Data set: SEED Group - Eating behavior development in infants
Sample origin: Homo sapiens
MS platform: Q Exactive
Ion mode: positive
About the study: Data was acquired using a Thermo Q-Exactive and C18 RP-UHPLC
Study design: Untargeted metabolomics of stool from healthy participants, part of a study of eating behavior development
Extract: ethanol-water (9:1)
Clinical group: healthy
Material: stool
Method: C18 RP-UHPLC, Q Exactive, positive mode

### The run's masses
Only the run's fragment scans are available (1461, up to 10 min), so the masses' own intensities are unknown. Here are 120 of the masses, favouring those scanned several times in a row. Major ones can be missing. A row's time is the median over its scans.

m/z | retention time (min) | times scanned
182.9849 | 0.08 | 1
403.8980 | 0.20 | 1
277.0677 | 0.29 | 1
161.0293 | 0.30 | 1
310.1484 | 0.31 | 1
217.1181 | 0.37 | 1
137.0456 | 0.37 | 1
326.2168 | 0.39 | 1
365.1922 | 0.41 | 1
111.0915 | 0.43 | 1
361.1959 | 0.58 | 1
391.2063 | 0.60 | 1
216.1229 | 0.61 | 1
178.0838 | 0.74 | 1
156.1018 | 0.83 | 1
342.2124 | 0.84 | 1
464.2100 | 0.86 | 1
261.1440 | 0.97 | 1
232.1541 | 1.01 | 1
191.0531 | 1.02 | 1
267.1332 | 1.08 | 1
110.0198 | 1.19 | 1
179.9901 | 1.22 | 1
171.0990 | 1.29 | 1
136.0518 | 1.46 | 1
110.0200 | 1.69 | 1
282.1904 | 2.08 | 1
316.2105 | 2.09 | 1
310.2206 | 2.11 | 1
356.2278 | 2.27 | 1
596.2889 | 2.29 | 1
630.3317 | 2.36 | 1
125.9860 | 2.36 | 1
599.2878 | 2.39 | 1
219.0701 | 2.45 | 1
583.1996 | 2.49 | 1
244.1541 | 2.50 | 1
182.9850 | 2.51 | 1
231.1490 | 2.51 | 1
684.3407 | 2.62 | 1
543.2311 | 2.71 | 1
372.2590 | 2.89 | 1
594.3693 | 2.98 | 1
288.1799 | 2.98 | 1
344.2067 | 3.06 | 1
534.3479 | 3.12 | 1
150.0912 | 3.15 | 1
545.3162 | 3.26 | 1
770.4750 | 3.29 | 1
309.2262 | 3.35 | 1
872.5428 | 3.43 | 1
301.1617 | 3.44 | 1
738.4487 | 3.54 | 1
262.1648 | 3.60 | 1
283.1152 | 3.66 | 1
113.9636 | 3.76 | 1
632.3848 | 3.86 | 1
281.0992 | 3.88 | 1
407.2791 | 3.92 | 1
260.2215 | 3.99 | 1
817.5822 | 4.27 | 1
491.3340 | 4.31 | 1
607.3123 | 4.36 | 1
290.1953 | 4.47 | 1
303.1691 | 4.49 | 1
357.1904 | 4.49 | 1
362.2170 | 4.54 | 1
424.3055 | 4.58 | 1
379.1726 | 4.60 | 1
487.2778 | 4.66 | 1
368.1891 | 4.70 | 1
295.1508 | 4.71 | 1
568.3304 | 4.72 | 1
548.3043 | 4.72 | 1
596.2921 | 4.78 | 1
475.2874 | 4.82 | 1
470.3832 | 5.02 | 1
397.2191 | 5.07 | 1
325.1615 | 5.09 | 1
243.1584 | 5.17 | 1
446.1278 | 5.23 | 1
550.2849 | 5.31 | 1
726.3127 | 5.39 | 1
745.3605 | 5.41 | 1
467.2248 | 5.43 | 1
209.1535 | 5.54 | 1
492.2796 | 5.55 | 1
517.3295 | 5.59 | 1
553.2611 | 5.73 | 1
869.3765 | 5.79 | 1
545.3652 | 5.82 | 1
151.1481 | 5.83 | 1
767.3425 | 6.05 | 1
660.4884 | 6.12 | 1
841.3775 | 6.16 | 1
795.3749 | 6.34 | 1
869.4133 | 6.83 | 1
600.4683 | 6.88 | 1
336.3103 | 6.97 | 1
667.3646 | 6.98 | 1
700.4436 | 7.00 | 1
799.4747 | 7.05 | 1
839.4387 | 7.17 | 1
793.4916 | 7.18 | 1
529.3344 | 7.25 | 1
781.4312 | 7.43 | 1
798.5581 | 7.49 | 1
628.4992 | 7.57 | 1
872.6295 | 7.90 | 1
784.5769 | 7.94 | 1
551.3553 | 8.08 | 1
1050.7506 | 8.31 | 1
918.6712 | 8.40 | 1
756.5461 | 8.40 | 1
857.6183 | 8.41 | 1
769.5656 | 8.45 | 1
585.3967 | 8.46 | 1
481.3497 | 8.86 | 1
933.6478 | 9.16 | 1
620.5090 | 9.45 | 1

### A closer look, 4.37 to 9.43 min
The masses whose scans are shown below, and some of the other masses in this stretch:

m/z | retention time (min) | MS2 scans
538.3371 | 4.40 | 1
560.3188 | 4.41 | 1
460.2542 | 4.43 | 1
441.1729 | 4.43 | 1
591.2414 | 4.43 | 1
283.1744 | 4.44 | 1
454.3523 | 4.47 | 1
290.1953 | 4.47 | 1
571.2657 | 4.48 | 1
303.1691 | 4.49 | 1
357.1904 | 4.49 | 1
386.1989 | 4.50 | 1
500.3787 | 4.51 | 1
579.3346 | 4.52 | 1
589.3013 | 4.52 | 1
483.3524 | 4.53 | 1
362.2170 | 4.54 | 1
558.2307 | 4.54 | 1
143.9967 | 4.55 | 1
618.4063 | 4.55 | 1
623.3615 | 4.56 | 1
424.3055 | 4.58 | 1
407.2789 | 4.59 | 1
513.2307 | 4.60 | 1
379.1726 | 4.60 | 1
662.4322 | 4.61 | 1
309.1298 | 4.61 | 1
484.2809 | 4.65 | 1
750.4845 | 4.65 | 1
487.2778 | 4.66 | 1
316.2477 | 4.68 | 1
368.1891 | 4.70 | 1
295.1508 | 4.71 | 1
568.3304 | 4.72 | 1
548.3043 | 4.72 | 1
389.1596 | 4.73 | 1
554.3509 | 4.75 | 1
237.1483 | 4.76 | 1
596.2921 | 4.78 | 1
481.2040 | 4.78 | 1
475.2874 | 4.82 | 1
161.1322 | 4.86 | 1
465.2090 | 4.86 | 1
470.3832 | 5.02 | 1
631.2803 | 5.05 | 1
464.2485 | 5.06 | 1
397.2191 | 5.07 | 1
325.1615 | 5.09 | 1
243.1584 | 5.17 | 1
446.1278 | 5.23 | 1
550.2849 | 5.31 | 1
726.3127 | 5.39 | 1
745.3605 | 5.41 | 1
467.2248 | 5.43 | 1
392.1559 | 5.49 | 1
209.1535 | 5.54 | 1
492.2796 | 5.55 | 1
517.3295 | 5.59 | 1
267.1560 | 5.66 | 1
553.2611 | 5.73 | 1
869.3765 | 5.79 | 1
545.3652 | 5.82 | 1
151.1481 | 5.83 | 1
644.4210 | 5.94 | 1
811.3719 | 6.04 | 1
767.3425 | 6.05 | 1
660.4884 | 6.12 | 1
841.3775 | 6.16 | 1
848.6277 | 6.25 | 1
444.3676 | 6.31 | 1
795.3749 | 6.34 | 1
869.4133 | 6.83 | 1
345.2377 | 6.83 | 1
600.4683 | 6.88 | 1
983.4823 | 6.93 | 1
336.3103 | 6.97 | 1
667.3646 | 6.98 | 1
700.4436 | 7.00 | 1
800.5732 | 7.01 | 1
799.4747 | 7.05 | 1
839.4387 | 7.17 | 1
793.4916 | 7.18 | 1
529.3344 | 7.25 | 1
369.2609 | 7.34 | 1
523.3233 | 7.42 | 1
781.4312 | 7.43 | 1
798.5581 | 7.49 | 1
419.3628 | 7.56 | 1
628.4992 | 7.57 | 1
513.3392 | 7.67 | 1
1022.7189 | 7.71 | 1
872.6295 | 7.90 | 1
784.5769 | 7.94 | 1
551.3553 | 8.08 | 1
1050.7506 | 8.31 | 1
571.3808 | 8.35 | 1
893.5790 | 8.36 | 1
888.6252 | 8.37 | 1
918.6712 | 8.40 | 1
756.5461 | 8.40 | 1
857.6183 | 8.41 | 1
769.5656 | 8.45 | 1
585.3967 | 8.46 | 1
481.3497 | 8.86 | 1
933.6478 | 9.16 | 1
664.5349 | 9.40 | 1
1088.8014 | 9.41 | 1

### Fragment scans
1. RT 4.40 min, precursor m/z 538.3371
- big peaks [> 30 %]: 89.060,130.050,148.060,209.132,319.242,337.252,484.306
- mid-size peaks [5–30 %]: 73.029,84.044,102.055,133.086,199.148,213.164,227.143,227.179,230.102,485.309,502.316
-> Level 2: Glu-CA | C29H47NO8 | [M+H]+ | CC(CCC(=O)NC(CCC(=O)O)C(=O)O)C1CCC2C3C(O)CC4CC(O)CCC4(C)C3CC(O)C12C.
Assigned peaks: 502.316 C29H44NO6+ loss of 2 H2O; 484.306 C29H42NO5+ loss of 3 H2O; 230.102 C10H16NO5+ from *C(C)CCC(=O)NC(CCC(=O)O)C(=O)O; 227.179 C17H23+; 227.143 C16H19O+; 213.164 C16H21+; 209.132 C16H17+; 199.148 C15H19+; 148.060 C5H10NO4+ from *NC(CCC(=O)O)C(=O)O; 130.050 C5H8NO3+; 102.055 C4H8NO2+; 84.044 C4H6NO+

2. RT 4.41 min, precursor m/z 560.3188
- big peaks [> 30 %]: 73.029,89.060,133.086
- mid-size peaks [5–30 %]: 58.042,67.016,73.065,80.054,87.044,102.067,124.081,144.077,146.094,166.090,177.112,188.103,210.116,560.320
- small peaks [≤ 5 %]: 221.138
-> Elutes with scan 1, and together they fit one molecule, C29H47NO8, as [M+H]+ there and [M+Na]+ here. Without that clue: Low-mass fragments fit 144.077 C5H10N3O2+, 89.060 C4H9O2+, 87.044 C4H7O2+, 73.065 C4H9O+, 73.029 C3H5O2+. Possible markers: 89.060 (polyethylene glycol unit).

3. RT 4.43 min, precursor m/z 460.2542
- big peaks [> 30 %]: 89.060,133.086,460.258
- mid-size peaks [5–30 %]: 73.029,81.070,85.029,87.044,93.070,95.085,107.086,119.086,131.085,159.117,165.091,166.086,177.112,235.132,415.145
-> Candidate ion formulas, none certain: C22H38NO9+, score 0.73. Assuming C22H38NO9+: assigned product ions: 235.132 C14H19O3+, 177.112 C8H17O4+, 166.086 C9H12NO2+, 165.091 C10H13O2+, 159.117 C12H15+, 131.085 C10H11+, 119.086 C9H11+, 107.086 C8H11+, 95.085 C7H11+, 93.070 C7H9+, 89.060 C4H9O2+, 87.044 C4H7O2+, 85.029 C4H5O2+, 81.070 C6H9+, 73.029 C3H5O2+.

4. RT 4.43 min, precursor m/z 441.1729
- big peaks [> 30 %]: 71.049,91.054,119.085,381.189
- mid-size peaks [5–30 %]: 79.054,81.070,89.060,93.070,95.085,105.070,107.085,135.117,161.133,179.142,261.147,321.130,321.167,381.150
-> Candidate ion formulas, none certain: C19H30NaO10+, score 0.53; C25H29O5S+, score 0.30. The first would be C19H30O10 as [M+Na]+. Assuming C19H30NaO10+: fragments: 321.167 C16H26NaO5+, 321.130 C15H22NaO6+, 261.147 C14H22NaO3+, 179.142 C12H19O+, 161.133 C12H17+, 135.117 C10H15+, 119.085 C9H11+, 107.085 C8H11+, 105.070 C8H9+, 95.085 C7H11+, 93.070 C7H9+, 91.054 C7H7+, 89.060 C4H9O2+, 81.070 C6H9+, 79.054 C6H7+, 71.049 C4H7O+.

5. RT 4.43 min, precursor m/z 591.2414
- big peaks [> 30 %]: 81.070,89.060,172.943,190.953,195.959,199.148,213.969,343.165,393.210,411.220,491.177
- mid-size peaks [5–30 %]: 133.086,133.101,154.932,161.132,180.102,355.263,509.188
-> Low-mass fragments fit 161.132 C12H17+, 89.060 C4H9O2+, 81.070 C6H9+. Possible markers: 89.060 (polyethylene glycol unit).

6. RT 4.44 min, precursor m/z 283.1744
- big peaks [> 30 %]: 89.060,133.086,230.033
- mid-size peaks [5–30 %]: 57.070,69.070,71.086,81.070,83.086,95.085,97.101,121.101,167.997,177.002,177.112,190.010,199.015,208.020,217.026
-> Likely formula C12H26O7 ([M+H]+, ion C12H27O7+).
Assigned peaks: 177.112 C8H17O4+ loss of C4H10O3; 121.101 C9H13+; 97.101 C7H13+; 95.085 C7H11+; 89.060 C4H9O2+ loss of C8H18O5; 83.086 C6H11+; 81.070 C6H9+; 71.086 C5H11+; 69.070 C5H9+; 57.070 C4H9+

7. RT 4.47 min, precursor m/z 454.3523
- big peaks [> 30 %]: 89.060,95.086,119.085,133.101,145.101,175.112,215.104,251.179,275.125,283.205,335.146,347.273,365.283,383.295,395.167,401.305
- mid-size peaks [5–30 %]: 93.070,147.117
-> Likely formula C26H44O5 ([M+NH4]+, ion C26H48NO5+).
Assigned peaks: 401.305 C26H41O3+ loss of 2 H2O + NH3; 383.295 C26H39O2+; 365.283 C26H37O+; 175.112 C12H15O+; 147.117 C11H15+; 145.101 C11H13+; 119.085 C9H11+; 95.086 C7H11+; 93.070 C7H9+

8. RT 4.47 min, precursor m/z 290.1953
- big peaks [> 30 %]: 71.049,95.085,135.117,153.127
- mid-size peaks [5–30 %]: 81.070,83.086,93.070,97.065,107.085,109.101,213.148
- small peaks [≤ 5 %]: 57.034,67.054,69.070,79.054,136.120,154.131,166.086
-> Likely formula C14H24O5 ([M+NH4]+, ion C14H28NO5+).
Assigned peaks: 213.148 C12H21O3+ loss of C2H7NO2; 153.127 C10H17O+ loss of C4H11NO4; 135.117 C10H15+; 109.101 C8H13+ loss of C6H15NO5; 107.085 C8H11+; 97.065 C6H9O+ loss of C8H19NO4; 95.085 C7H11+ loss of C7H17NO5; 93.070 C7H9+; 83.086 C6H11+; 81.070 C6H9+; 71.049 C4H7O+; 67.054 C5H7+

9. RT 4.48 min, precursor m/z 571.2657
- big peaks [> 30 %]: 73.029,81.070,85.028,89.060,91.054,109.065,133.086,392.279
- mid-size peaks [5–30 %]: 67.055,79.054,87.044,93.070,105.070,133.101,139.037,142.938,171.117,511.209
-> Low-mass fragments fit 171.117 C13H15+, 109.065 C7H9O+, 105.070 C8H9+, 93.070 C7H9+, 91.054 C7H7+, 89.060 C4H9O2+, 87.044 C4H7O2+, 85.028 C4H5O2+, 81.070 C6H9+, 79.054 C6H7+, 73.029 C3H5O2+, 67.055 C5H7+. Possible markers: 91.054 (benzyl or tropylium), 89.060 (polyethylene glycol unit). Candidate ion formulas, none certain: C33H40NaO7+, score 0.32.

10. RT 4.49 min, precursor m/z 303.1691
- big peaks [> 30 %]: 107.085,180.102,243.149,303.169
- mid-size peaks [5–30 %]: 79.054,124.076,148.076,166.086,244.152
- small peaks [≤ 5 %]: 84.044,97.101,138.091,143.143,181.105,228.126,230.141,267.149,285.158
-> [M+H]+ of C17H22N2O3; a weak lead is CCC1=C(C)C(=O)NC1=Cc1[nH]c(C)c(CCC(=O)O)c1C or something close to it.
Assigned peaks: 303.169 C17H23N2O3+ precursor; 243.149 C15H19N2O+ loss of C2H4O2; 180.102 C10H14NO2+ loss of C7H9NO; 166.086 C9H12NO2+ loss of C8H11NO; 148.076 C9H10NO+ loss of C8H13NO2; 138.091 C8H12NO+ loss of C9H11NO2; 124.076 C7H10NO+ loss of C10H13NO2; 107.085 C8H11+ loss of C9H12N2O3; 79.054 C6H7+
Possible structures for C17H22N2O3 [M+H]+ (probability): CCC1=C(C)C(=O)NC1=Cc1[nH]c(C)c(CCC(=O)O)c1C, p=36%; CCC1=C(CC)C(=Cc2[nH]cc(CCC(=O)O)c2C)NC1=O, p=3%; not listed, p=61%

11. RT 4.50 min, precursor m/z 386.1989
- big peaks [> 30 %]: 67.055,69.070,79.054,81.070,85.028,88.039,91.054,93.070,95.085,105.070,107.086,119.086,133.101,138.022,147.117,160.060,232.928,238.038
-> Tentative composition C19H32NO5S+. A better scan would help confirm this.
Assigned peaks: 160.060 C6H10NO4+; 147.117 C11H15+; 138.022 C3H8NO3S+; 119.086 C9H11+; 107.086 C8H11+; 105.070 C8H9+; 95.085 C7H11+; 93.070 C7H9+; 91.054 C7H7+; 88.039 C3H6NO2+; 85.028 C4H5O2+; 81.070 C6H9+; 79.054 C6H7+; 69.070 C5H9+; 67.055 C5H7+

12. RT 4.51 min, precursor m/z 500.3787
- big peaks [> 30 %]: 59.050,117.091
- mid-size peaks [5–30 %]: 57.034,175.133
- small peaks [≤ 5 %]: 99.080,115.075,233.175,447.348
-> [M+NH4]+ of C24H50O9, probably PPG (8), CC(O)COC(C)COC(C)COC(C)COC(C)COC(C)COC(C)COC(C)CO. Class: Organooxygen compounds.
Assigned peaks: 233.175 C12H25O4+; 175.133 C9H19O3+; 117.091 C6H13O2+; 115.075 C6H11O2+; 59.050 C3H7O+; 57.034 C3H5O+
Possible structures for C24H50O9 [M+NH4]+ (probability): PPG (8), CC(O)COC(C)COC(C)COC(C)COC(C)COC(C)COC(C)COC(C)CO, p=72%; CC(O)COC(C)COC(C)COC(C)COCC(C)OCC(C)OCC(C)OCC(C)O, p=6%; not listed, p=22%

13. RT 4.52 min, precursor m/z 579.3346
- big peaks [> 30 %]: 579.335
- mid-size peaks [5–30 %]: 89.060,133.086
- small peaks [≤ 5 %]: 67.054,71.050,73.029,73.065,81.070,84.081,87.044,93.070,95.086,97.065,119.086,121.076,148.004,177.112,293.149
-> [M+Na]+ of C26H52O12; best candidate, uncertain: CCCCCC(=O)OCCOCCOCCOCCOCCOCCOCCOCCOCCOCCO. Another ion of the same compound would help confirm this.
Assigned peaks: 579.335 C26H52NaO12+ precursor; 177.112 C8H17O4+; 119.086 C9H11+; 97.065 C6H9O+; 95.086 C7H11+; 93.070 C7H9+; 89.060 C4H9O2+; 87.044 C4H7O2+; 81.070 C6H9+; 73.065 C4H9O+; 73.029 C3H5O2+; 71.050 C4H7O+; 67.054 C5H7+

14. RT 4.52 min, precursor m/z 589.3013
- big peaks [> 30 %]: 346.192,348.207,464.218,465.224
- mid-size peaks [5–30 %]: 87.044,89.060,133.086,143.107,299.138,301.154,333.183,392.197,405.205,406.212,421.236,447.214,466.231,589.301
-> Likely formula C33H40N4O6 ([M+H]+, ion C33H41N4O6+). Class: Tetrapyrroles and derivatives.
Assigned peaks: 589.301 C33H41N4O6+ precursor; 465.224 C26H31N3O5+•; 464.218 C26H30N3O5+ loss of C7H11NO; 406.212 C24H28N3O3+ loss of C9H13NO3; 392.197 C23H26N3O3+ loss of C10H15NO3; 348.207 C22H26N3O+; 346.192 C22H24N3O+; 333.183 C21H23N3O+•; 301.154 C17H21N2O3+; 299.138 C17H19N2O3+; 143.107 C8H15O2+; 87.044 C4H7O2+
Possible structures for C33H40N4O6 [M+H]+ (probability): CC=C1C(=CC2=NC(=Cc3[nH]c(CC4NC(=O)C(CC)=C4C)c(C)c3CCC(=O)O)C(CCC(=O)O)=C2C)NC(=O)C1C (in silico), p=10%; not listed, p=90%

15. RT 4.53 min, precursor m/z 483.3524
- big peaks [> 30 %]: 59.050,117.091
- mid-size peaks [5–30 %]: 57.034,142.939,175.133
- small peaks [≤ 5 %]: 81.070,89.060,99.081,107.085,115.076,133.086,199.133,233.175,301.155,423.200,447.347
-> Comes out with scan 12, and together they fit one molecule, C24H50O9, as [M+NH4]+ there and [M+H]+ here. [M+H]+ of PPG (8) (C24H50O9); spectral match. CC(O)COC(C)COC(C)COC(C)COC(C)COC(C)COC(C)COC(C)CO. Class: Organooxygen compounds.
Assigned peaks: 233.175 C12H25O4+; 175.133 C9H19O3+; 117.091 C6H13O2+; 115.076 C6H11O2+; 99.081 C6H11O+; 59.050 C3H7O+; 57.034 C3H5O+

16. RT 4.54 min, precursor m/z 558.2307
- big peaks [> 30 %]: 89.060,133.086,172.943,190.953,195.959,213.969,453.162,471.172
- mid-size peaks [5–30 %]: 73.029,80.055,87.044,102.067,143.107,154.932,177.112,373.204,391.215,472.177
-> Low-mass fragments fit 143.107 C8H15O2+, 89.060 C4H9O2+, 87.044 C4H7O2+, 73.029 C3H5O2+. Possible markers: 89.060 (polyethylene glycol unit).

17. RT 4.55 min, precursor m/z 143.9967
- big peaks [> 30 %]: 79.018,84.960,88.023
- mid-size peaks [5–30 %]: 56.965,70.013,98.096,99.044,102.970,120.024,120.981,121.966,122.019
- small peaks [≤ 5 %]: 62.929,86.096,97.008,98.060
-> Low-mass fragments fit 79.018 C5H3O+.

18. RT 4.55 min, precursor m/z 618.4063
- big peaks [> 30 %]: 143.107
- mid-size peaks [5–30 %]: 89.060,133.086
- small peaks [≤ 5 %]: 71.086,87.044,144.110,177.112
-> [M+NH4]+ of C28H56O13, probably CCCCCC(=O)OCCOCCOCCOCCOCCOCCOCCOCCOCCOCCOCCO.
Assigned peaks: 143.107 C8H15O2+ from *CCOC(=O)CCCCC; 89.060 C4H9O2+ from *CCOCCO
Possible structures for C28H56O13 [M+NH4]+ (probability): CCCCCC(=O)OCCOCCOCCOCCOCCOCCOCCOCCOCCOCCOCCO, p=72%; CCC(C)(C)C(=O)OCCOCCOCCOCCOCCOCCOCCOCCOCCOCCOCCO, p=3%; not listed, p=25%

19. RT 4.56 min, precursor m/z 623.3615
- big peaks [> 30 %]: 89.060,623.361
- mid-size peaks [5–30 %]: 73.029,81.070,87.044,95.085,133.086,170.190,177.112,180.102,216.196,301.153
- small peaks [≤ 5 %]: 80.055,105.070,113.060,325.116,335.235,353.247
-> Appears at about the same time as scan 18, and the two masses fit one molecule, C28H56O13, as [M+NH4]+ there and [M+Na]+ here. [M+Na]+ of C28H56O13; best candidate, uncertain: CCCCCC(=O)OCCOCCOCCOCCOCCOCCOCCOCCOCCOCCOCCO. Another ion of the same compound would help confirm this.
Assigned peaks: 623.361 C28H56NaO13+ precursor; 177.112 C8H17O4+; 113.060 C6H9O2+; 105.070 C8H9+; 95.085 C7H11+; 89.060 C4H9O2+; 87.044 C4H7O2+; 81.070 C6H9+; 73.029 C3H5O2+

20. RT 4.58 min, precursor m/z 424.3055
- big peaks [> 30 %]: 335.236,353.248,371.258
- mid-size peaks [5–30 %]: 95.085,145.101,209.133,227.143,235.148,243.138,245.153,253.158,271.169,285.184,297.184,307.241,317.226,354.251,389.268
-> [M+NH4]+ of C24H38O5; best candidate, uncertain: 7-Ketodeoxycholic acid, CC(CCC(=O)O)C1CCC2C3C(=O)CC4CC(O)CCC4(C)C3CC(O)C12C.
Assigned peaks: 389.268 C24H37O4+ loss of H2O + NH3; 371.258 C24H35O3+ loss of 2 H2O + NH3; 353.248 C24H33O2+; 335.236 C24H31O+; 307.241 C23H31+; 227.143 C16H19O+; 209.133 C16H17+; 145.101 C11H13+; 95.085 C7H11+
Possible structures for C24H38O5 [M+NH4]+ (probability): 7-Ketodeoxycholic acid, CC(CCC(=O)O)C1CCC2C3C(=O)CC4CC(O)CCC4(C)C3CC(O)C12C, p=67%; not listed, p=33%

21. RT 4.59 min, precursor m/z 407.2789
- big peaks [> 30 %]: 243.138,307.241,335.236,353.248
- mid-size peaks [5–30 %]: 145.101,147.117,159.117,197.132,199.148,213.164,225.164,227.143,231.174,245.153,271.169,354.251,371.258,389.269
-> Appears at about the same time as scan 20, and together they fit one molecule, C24H38O5, as [M+NH4]+ there and [M+H]+ here. Going by this scan only: Neutral formula C24H38O5 ([M+H]+); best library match 3-alpha-7-beta-12-keto, SMILES CC(CCC(=O)O)C1CCC2C3C(O)CC4CC(O)CCC4(C)C3CC(=O)C12C.
Assigned peaks: 389.269 C24H37O4+ loss of H2O; 371.258 C24H35O3+ loss of 2 H2O; 353.248 C24H33O2+ loss of 3 H2O; 335.236 C24H31O+; 307.241 C23H31+; 245.153 C16H21O2+ loss of C8H18O3; 231.174 C16H23O+ loss of C8H16O4; 213.164 C16H21+ loss of C8H18O5; 199.148 C15H19+; 197.132 C15H17+; 159.117 C12H15+; 147.117 C11H15+; 145.101 C11H13+

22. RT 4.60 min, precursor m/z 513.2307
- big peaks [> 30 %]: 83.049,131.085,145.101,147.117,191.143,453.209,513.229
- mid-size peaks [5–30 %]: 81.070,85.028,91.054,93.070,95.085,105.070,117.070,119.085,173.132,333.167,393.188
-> Likely formula C23H38O11 ([M+Na]+, ion C23H38NaO11+). A better scan would help confirm this.
Assigned peaks: 513.229 C23H38NaO11+ precursor; 453.209 C21H34NaO9+ loss of C2H4O2; 393.188 C19H30NaO7+ loss of C4H8O4; 333.167 C17H26NaO5+ loss of C6H12O6; 191.143 C13H19O+; 173.132 C13H17+; 147.117 C11H15+; 145.101 C11H13+; 131.085 C10H11+; 119.085 C9H11+; 117.070 C9H9+; 105.070 C8H9+; 95.085 C7H11+; 93.070 C7H9+; 91.054 C7H7+; 85.028 C4H5O2+; 83.049 C5H7O+; 81.070 C6H9+

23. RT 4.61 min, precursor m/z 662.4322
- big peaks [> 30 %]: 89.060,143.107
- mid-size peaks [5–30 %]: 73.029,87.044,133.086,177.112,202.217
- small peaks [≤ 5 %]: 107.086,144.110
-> [M+NH4]+ of C30H60O14, probably CCCCCC(=O)OCCOCCOCCOCCOCCOCCOCCOCCOCCOCCOCCOCCO. Class: Fatty Acyls.
Assigned peaks: 202.217 C12H28NO+; 177.112 C8H17O4+ from *CCOCCOCCOCCO; 143.107 C8H15O2+ from *CCOC(=O)CCCCC; 89.060 C4H9O2+ from *CCOCCO; 87.044 C4H7O2+; 73.029 C3H5O2+
Possible structures for C30H60O14 [M+NH4]+ (probability): CCCCCC(=O)OCCOCCOCCOCCOCCOCCOCCOCCOCCOCCOCCOCCO, p=73%; not listed, p=27%

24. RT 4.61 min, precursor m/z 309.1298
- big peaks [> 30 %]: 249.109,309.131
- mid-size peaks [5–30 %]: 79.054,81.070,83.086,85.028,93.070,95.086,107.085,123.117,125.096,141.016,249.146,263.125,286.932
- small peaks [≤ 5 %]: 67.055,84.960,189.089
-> Tentative composition C14H22NaO6+.
Assigned peaks: 309.131 C14H22NaO6+ precursor; 263.125 C13H20NaO4+ loss of CH2O2; 249.109 C12H18NaO4+ loss of C2H4O2; 189.089 C10H14NaO2+ loss of C4H8O4; 141.016 C4H6NaO4+ loss of C10H16O2; 125.096 C8H13O+ loss of C6H9NaO5; 123.117 C9H15+ loss of C5H7NaO6; 107.085 C8H11+; 95.086 C7H11+; 93.070 C7H9+; 85.028 C4H5O2+; 83.086 C6H11+; 81.070 C6H9+; 79.054 C6H7+; 67.055 C5H7+

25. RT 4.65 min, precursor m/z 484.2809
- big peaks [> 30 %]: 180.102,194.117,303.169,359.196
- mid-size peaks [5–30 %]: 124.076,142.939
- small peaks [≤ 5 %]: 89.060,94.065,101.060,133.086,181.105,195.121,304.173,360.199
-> Low-mass fragments fit 124.076 C7H10NO+. Candidate ion formulas, none certain: C27H38N3O5+, score 0.13.

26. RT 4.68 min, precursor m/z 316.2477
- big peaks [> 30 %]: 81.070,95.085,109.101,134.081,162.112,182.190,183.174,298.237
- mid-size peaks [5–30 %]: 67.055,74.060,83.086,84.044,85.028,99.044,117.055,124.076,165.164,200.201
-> Tentative composition C17H34NO4+.
Assigned peaks: 298.237 C17H32NO3+ loss of H2O; 200.201 C12H26NO+ loss of C5H8O3; 183.174 C12H23O+ loss of C5H11NO3; 182.190 C12H24N+ loss of C5H10O4; 165.164 C12H21+ loss of C5H13NO4; 162.112 C7H16NO3+ loss of C10H18O; 134.081 C5H12NO3+ loss of C12H22O; 124.076 C7H10NO+; 117.055 C5H9O3+ loss of C12H25NO; 109.101 C8H13+; 99.044 C5H7O2+; 95.085 C7H11+; 85.028 C4H5O2+; 84.044 C4H6NO+; 83.086 C6H11+; 81.070 C6H9+; 74.060 C3H8NO+; 67.055 C5H7+

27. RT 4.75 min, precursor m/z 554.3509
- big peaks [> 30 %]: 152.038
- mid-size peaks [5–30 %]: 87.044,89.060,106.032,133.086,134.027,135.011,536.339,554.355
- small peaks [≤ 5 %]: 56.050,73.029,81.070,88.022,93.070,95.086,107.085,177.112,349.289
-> Likely formula C30H51NO6S ([M+H]+, ion C30H52NO6S+). Class: Steroids and steroid derivatives.
Assigned peaks: 554.355 C30H52NO6S+ precursor; 536.339 C30H50NO5S+ loss of H2O; 152.038 C4H10NO3S+; 135.011 C4H7O3S+; 134.027 C4H8NO2S+; 106.032 C3H8NOS+; 95.086 C7H11+; 88.022 C3H6NS+; 87.044 C4H7O2+; 73.029 C3H5O2+; 56.050 C3H6N+

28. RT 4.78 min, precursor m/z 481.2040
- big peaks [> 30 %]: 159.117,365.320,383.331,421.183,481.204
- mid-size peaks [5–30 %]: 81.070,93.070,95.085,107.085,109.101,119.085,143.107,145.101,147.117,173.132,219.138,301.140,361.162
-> Likely formula C22H34O10 ([M+Na]+, ion C22H34NaO10+).
Assigned peaks: 481.204 C22H34NaO10+ precursor; 421.183 C20H30NaO8+ loss of C2H4O2; 361.162 C18H26NaO6+ loss of C4H8O4; 219.138 C14H19O2+; 173.132 C13H17+; 159.117 C12H15+; 147.117 C11H15+; 145.101 C11H13+; 143.107 C8H15O2+; 119.085 C9H11+; 109.101 C8H13+; 107.085 C8H11+; 95.085 C7H11+; 93.070 C7H9+; 81.070 C6H9+

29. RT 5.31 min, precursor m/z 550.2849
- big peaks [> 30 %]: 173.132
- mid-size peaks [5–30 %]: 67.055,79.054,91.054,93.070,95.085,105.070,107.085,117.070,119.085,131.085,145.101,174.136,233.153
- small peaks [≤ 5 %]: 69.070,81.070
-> Likely formula C25H40O12 ([M+NH4]+, ion C25H44NO12+).
Assigned peaks: 233.153 C15H21O2+; 173.132 C13H17+; 145.101 C11H13+; 131.085 C10H11+; 119.085 C9H11+; 117.070 C9H9+; 107.085 C8H11+; 105.070 C8H9+; 95.085 C7H11+; 93.070 C7H9+; 91.054 C7H7+; 81.070 C6H9+; 79.054 C6H7+; 67.055 C5H7+

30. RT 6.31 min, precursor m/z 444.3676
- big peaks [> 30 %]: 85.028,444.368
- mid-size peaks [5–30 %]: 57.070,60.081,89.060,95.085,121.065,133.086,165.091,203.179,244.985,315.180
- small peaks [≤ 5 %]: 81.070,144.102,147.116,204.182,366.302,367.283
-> Lipid: CAR 18:0;O (C25H49NO5, [M+H]+).
Assigned peaks: 444.368 C25H50NO5+ precursor; 203.179 C15H23+; 165.091 C10H13O2+; 147.116 C11H15+; 144.102 C7H14NO2+; 121.065 C8H9O+; 95.085 C7H11+; 85.028 C4H5O2+; 81.070 C6H9+; 60.081 C3H10N+; 57.070 C4H9+

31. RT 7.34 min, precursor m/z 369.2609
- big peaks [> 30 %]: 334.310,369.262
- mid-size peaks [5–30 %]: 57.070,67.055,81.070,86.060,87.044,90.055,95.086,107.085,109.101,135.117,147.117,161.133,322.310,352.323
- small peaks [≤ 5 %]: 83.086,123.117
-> Low-mass fragments fit 161.133 C12H17+, 147.117 C11H15+, 135.117 C10H15+, 123.117 C9H15+, 109.101 C8H13+, 107.085 C8H11+, 95.086 C7H11+, 90.055 C3H8NO2+, 87.044 C4H7O2+, 86.060 C4H8NO+, 83.086 C6H11+, 81.070 C6H9+, 67.055 C5H7+, 57.070 C4H9+.

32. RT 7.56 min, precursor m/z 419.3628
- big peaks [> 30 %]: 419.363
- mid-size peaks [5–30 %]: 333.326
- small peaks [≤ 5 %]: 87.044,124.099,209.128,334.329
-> The ion is C26H47N2O2+.
Assigned peaks: 419.363 C26H47N2O2+ precursor; 333.326 C22H41N2+ loss of C4H6O2; 209.128 C11H17N2O2+; 87.044 C4H7O2+

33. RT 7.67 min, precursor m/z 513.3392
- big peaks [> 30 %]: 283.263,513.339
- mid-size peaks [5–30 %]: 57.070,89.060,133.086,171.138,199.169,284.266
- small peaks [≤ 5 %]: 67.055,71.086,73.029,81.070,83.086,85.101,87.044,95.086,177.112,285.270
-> The ion is C26H50NaO8+. Another ion of the same compound would help confirm this.
Assigned peaks: 513.339 C26H50NaO8+ precursor; 283.263 C18H35O2+; 199.169 C12H23O2+; 177.112 C8H17O4+; 171.138 C10H19O2+; 95.086 C7H11+; 89.060 C4H9O2+; 87.044 C4H7O2+; 85.101 C6H13+; 83.086 C6H11+; 81.070 C6H9+; 71.086 C5H11+; 67.055 C5H7+; 57.070 C4H9+

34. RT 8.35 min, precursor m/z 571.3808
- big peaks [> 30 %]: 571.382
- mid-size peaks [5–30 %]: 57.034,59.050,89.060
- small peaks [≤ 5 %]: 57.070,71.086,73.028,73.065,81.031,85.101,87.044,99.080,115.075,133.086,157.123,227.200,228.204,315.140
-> Low-mass fragments fit 157.123 C9H17O2+, 115.075 C6H11O2+, 99.080 C6H11O+, 89.060 C4H9O2+, 87.044 C4H7O2+, 85.101 C6H13+, 73.065 C4H9O+, 73.028 C3H5O2+, 71.086 C5H11+, 59.050 C3H7O+, 57.070 C4H9+, 57.034 C3H5O+. Possible markers: 89.060 (polyethylene glycol unit). Candidate ion formulas, none certain: C29H56NaO9+, score 0.09.

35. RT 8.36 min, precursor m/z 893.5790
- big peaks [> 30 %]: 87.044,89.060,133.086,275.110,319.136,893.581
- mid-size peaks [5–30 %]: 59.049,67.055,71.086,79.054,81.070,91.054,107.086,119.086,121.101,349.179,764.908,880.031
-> [M+Na]+ of C44H86O16; a weak lead is CCCCCCCCCCCCCCCCCC(=O)OCCOCCOCCOCCOCCOCCOCCOCCOCCOCCOCCOCCOCC(=O)O or something close to it. Class: Carboxylic acids and derivatives. Another ion of the same compound would help confirm this.
Assigned peaks: 893.581 C44H86NaO16+ precursor; 349.179 C23H25O3+; 319.136 C12H24NaO8+; 275.110 C10H20NaO7+; 121.101 C9H13+; 119.086 C9H11+; 107.086 C8H11+; 91.054 C7H7+; 89.060 C4H9O2+; 87.044 C4H7O2+; 81.070 C6H9+; 79.054 C6H7+; 71.086 C5H11+; 67.055 C5H7+; 59.049 C3H7O+

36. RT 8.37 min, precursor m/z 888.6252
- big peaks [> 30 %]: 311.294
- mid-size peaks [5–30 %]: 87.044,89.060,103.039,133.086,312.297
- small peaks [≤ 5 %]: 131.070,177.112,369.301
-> Comes out with scan 35, and together they fit one molecule, C44H86O16, as [M+Na]+ there and [M+NH4]+ here. [M+NH4]+ of C44H86O16; a weak lead is CCCCCCCCCCCCCCCCCC(=O)OCCOCCOCCOCCOCCOCCOCCOCCOCCOCCOCCOCCOCC(=O)O or something close to it. Class: Carboxylic acids and derivatives.
Assigned peaks: 311.294 C20H39O2+; 103.039 C4H7O3+; 89.060 C4H9O2+; 87.044 C4H7O2+

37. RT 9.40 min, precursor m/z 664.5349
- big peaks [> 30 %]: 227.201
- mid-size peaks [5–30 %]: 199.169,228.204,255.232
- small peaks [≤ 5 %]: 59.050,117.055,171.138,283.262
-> Likely formula C36H70O9 ([M+NH4]+, ion C36H74NO9+).
Assigned peaks: 255.232 C16H31O2+; 227.201 C14H27O2+; 199.169 C12H23O2+

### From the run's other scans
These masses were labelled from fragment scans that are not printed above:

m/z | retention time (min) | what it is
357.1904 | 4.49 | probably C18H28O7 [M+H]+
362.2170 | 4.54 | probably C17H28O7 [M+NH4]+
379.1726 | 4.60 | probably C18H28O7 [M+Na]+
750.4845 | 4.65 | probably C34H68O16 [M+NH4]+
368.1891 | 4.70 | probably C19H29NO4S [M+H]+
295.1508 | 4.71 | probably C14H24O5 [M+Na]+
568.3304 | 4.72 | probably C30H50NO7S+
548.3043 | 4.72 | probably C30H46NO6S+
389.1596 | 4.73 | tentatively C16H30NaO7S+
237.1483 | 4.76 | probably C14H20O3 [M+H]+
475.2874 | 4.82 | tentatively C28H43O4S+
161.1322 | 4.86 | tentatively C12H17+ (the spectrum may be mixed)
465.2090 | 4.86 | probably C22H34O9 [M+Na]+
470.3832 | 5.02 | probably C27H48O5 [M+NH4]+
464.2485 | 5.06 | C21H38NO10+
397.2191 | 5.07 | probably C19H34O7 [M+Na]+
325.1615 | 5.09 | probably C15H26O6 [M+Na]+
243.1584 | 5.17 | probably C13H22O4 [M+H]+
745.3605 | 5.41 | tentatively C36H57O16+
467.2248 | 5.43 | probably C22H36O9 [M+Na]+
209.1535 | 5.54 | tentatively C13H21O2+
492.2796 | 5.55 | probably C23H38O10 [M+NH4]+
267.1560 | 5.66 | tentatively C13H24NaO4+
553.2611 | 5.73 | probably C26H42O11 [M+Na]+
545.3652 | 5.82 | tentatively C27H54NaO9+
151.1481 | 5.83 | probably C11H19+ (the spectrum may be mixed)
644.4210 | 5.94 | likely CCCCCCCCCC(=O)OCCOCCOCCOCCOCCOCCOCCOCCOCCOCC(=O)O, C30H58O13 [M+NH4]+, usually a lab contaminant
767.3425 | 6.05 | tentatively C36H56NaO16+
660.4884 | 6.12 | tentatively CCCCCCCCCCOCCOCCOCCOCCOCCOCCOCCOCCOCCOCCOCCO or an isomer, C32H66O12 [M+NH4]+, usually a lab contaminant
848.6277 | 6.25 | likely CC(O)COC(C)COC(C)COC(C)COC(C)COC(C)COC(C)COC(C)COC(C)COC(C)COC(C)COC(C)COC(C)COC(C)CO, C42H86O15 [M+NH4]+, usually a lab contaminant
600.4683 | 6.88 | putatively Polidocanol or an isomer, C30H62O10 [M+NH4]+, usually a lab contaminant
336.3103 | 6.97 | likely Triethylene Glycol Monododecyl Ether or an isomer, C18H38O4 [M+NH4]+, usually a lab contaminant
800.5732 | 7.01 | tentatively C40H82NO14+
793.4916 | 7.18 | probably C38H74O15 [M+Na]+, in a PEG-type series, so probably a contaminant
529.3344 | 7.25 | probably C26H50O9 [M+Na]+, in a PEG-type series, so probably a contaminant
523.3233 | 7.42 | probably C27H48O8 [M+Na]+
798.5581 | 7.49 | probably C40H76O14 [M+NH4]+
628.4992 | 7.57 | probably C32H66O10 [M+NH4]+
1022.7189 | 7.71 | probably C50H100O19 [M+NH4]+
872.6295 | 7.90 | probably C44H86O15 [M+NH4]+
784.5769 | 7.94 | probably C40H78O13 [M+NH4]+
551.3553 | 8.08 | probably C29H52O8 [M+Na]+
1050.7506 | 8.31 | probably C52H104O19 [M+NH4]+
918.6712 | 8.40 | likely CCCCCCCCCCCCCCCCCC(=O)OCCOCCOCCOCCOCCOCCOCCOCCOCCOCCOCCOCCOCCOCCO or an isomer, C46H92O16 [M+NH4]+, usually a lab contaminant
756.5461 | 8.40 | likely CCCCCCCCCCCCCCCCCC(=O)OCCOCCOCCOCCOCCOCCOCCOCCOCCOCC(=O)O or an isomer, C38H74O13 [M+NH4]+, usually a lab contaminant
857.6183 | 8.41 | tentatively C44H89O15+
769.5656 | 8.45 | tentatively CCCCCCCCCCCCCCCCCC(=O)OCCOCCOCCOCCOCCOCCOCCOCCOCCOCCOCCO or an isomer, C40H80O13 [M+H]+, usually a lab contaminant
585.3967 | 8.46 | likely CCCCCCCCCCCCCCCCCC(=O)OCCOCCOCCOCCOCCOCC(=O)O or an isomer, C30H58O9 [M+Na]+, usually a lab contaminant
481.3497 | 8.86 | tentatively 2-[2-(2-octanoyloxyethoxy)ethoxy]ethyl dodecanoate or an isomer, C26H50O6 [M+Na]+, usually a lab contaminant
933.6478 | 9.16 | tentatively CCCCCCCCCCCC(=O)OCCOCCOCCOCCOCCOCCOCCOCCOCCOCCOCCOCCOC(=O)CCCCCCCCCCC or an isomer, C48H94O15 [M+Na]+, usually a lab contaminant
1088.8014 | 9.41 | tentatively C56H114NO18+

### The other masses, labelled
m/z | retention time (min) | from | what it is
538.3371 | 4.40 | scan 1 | putatively Glu-CA, C29H47NO8 [M+H]+
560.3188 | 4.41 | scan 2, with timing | probably [M+Na]+ of the molecule that gives 538.3371 (putatively Glu-CA)
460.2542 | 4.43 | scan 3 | unassigned
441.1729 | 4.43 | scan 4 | unassigned
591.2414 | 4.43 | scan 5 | unassigned
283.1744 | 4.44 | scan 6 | probably C12H26O7 [M+H]+
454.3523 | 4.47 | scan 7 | probably C26H44O5 [M+NH4]+
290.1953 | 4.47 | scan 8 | probably C14H24O5 [M+NH4]+
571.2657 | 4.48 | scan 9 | unassigned
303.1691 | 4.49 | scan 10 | tentatively CCC1=C(C)C(=O)NC1=Cc1[nH]c(C)c(CCC(=O)O)c1C or an isomer, C17H22N2O3 [M+H]+
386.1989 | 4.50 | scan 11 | tentatively C19H32NO5S+
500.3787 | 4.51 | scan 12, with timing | probably [M+NH4]+ of the molecule that gives 483.3524 (putatively PPG (8)), usually a lab contaminant
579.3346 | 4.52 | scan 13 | tentatively CCCCCC(=O)OCCOCCOCCOCCOCCOCCOCCOCCOCCOCCO, C26H52O12 [M+Na]+, usually a lab contaminant
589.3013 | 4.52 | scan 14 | probably C33H40N4O6 [M+H]+
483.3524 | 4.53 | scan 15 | putatively PPG (8), C24H50O9 [M+H]+, usually a lab contaminant
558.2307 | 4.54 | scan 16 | unassigned
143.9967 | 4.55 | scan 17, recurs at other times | unassigned (perhaps background, or a peak's tail)
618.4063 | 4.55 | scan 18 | likely CCCCCC(=O)OCCOCCOCCOCCOCCOCCOCCOCCOCCOCCOCCO, C28H56O13 [M+NH4]+, usually a lab contaminant
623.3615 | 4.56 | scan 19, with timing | probably [M+Na]+ of the molecule that gives 618.4063 (likely CCCCCC(=O)OCCOCCOCCOCCOCCOCCOCCOCCOCCOCCOCCO), usually a lab contaminant
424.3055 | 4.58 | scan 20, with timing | tentatively 7-Ketodeoxycholic acid, C24H38O5 [M+NH4]+, though it may just be [M+NH4]+ of the molecule that gives 407.2789 (putatively 3-alpha-7-beta-12-keto)
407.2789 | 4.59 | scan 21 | putatively 3-alpha-7-beta-12-keto, C24H38O5 [M+H]+
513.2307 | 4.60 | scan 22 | probably C23H38O11 [M+Na]+
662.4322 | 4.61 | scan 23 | likely CCCCCC(=O)OCCOCCOCCOCCOCCOCCOCCOCCOCCOCCOCCOCCO, C30H60O14 [M+NH4]+, usually a lab contaminant
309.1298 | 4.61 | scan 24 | tentatively C14H22NaO6+
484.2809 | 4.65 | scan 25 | unassigned
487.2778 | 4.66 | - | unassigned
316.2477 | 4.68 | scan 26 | tentatively C17H34NO4+
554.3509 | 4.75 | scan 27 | probably C30H51NO6S [M+H]+
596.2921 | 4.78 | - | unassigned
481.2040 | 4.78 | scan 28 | probably C22H34O10 [M+Na]+
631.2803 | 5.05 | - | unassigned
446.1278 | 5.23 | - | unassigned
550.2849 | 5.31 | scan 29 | probably C25H40O12 [M+NH4]+
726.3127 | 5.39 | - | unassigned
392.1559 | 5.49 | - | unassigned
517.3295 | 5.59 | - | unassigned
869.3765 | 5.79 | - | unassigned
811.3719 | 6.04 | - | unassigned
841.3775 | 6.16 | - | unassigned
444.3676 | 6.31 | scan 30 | CAR 18:0;O, C25H49NO5 [M+H]+
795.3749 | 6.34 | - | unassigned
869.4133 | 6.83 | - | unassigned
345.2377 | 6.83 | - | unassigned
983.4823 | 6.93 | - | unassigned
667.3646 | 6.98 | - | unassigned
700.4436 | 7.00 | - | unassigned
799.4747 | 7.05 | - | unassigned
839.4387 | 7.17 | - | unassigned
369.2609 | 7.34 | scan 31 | unassigned
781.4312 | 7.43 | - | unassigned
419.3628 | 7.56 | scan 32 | C26H47N2O2+
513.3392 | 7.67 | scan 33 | probably C26H50NaO8+
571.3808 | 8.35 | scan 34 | unassigned
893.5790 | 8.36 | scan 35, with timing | probably [M+Na]+ of the molecule that gives 888.6252 (C44H86O16), usually a lab contaminant
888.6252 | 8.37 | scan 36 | tentatively CCCCCCCCCCCCCCCCCC(=O)OCCOCCOCCOCCOCCOCCOCCOCCOCCOCCOCCOCCOCC(=O)O or an isomer, C44H86O16 [M+NH4]+, usually a lab contaminant
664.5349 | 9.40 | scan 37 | probably C36H70O9 [M+NH4]+

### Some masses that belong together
- At 4.40 min, 2 masses probably come from one molecule, putatively Glu-CA (C29H47NO8): 538.3371 [M+H]+ and 560.3188 [M+Na]+.
- At 4.53 min, 2 masses probably come from one molecule, putatively PPG (8) (C24H50O9), usually a lab contaminant: 483.3524 [M+H]+ and 500.3787 [M+NH4]+.
- At 4.55 min, 2 masses probably come from one molecule, likely CCCCCC(=O)OCCOCCOCCOCCOCCOCCOCCOCCOCCOCCOCCO (C28H56O13), usually a lab contaminant: 618.4063 [M+NH4]+ and 623.3615 [M+Na]+.
- At 8.37 min, 2 masses probably come from one molecule, tentatively CCCCCCCCCCCCCCCCCC(=O)OCCOCCOCCOCCOCCOCCOCCOCCOCCOCCOCCOCCOCC(=O)O or an isomer (C44H86O16), usually a lab contaminant: 888.6252 [M+NH4]+ and 893.5790 [M+Na]+.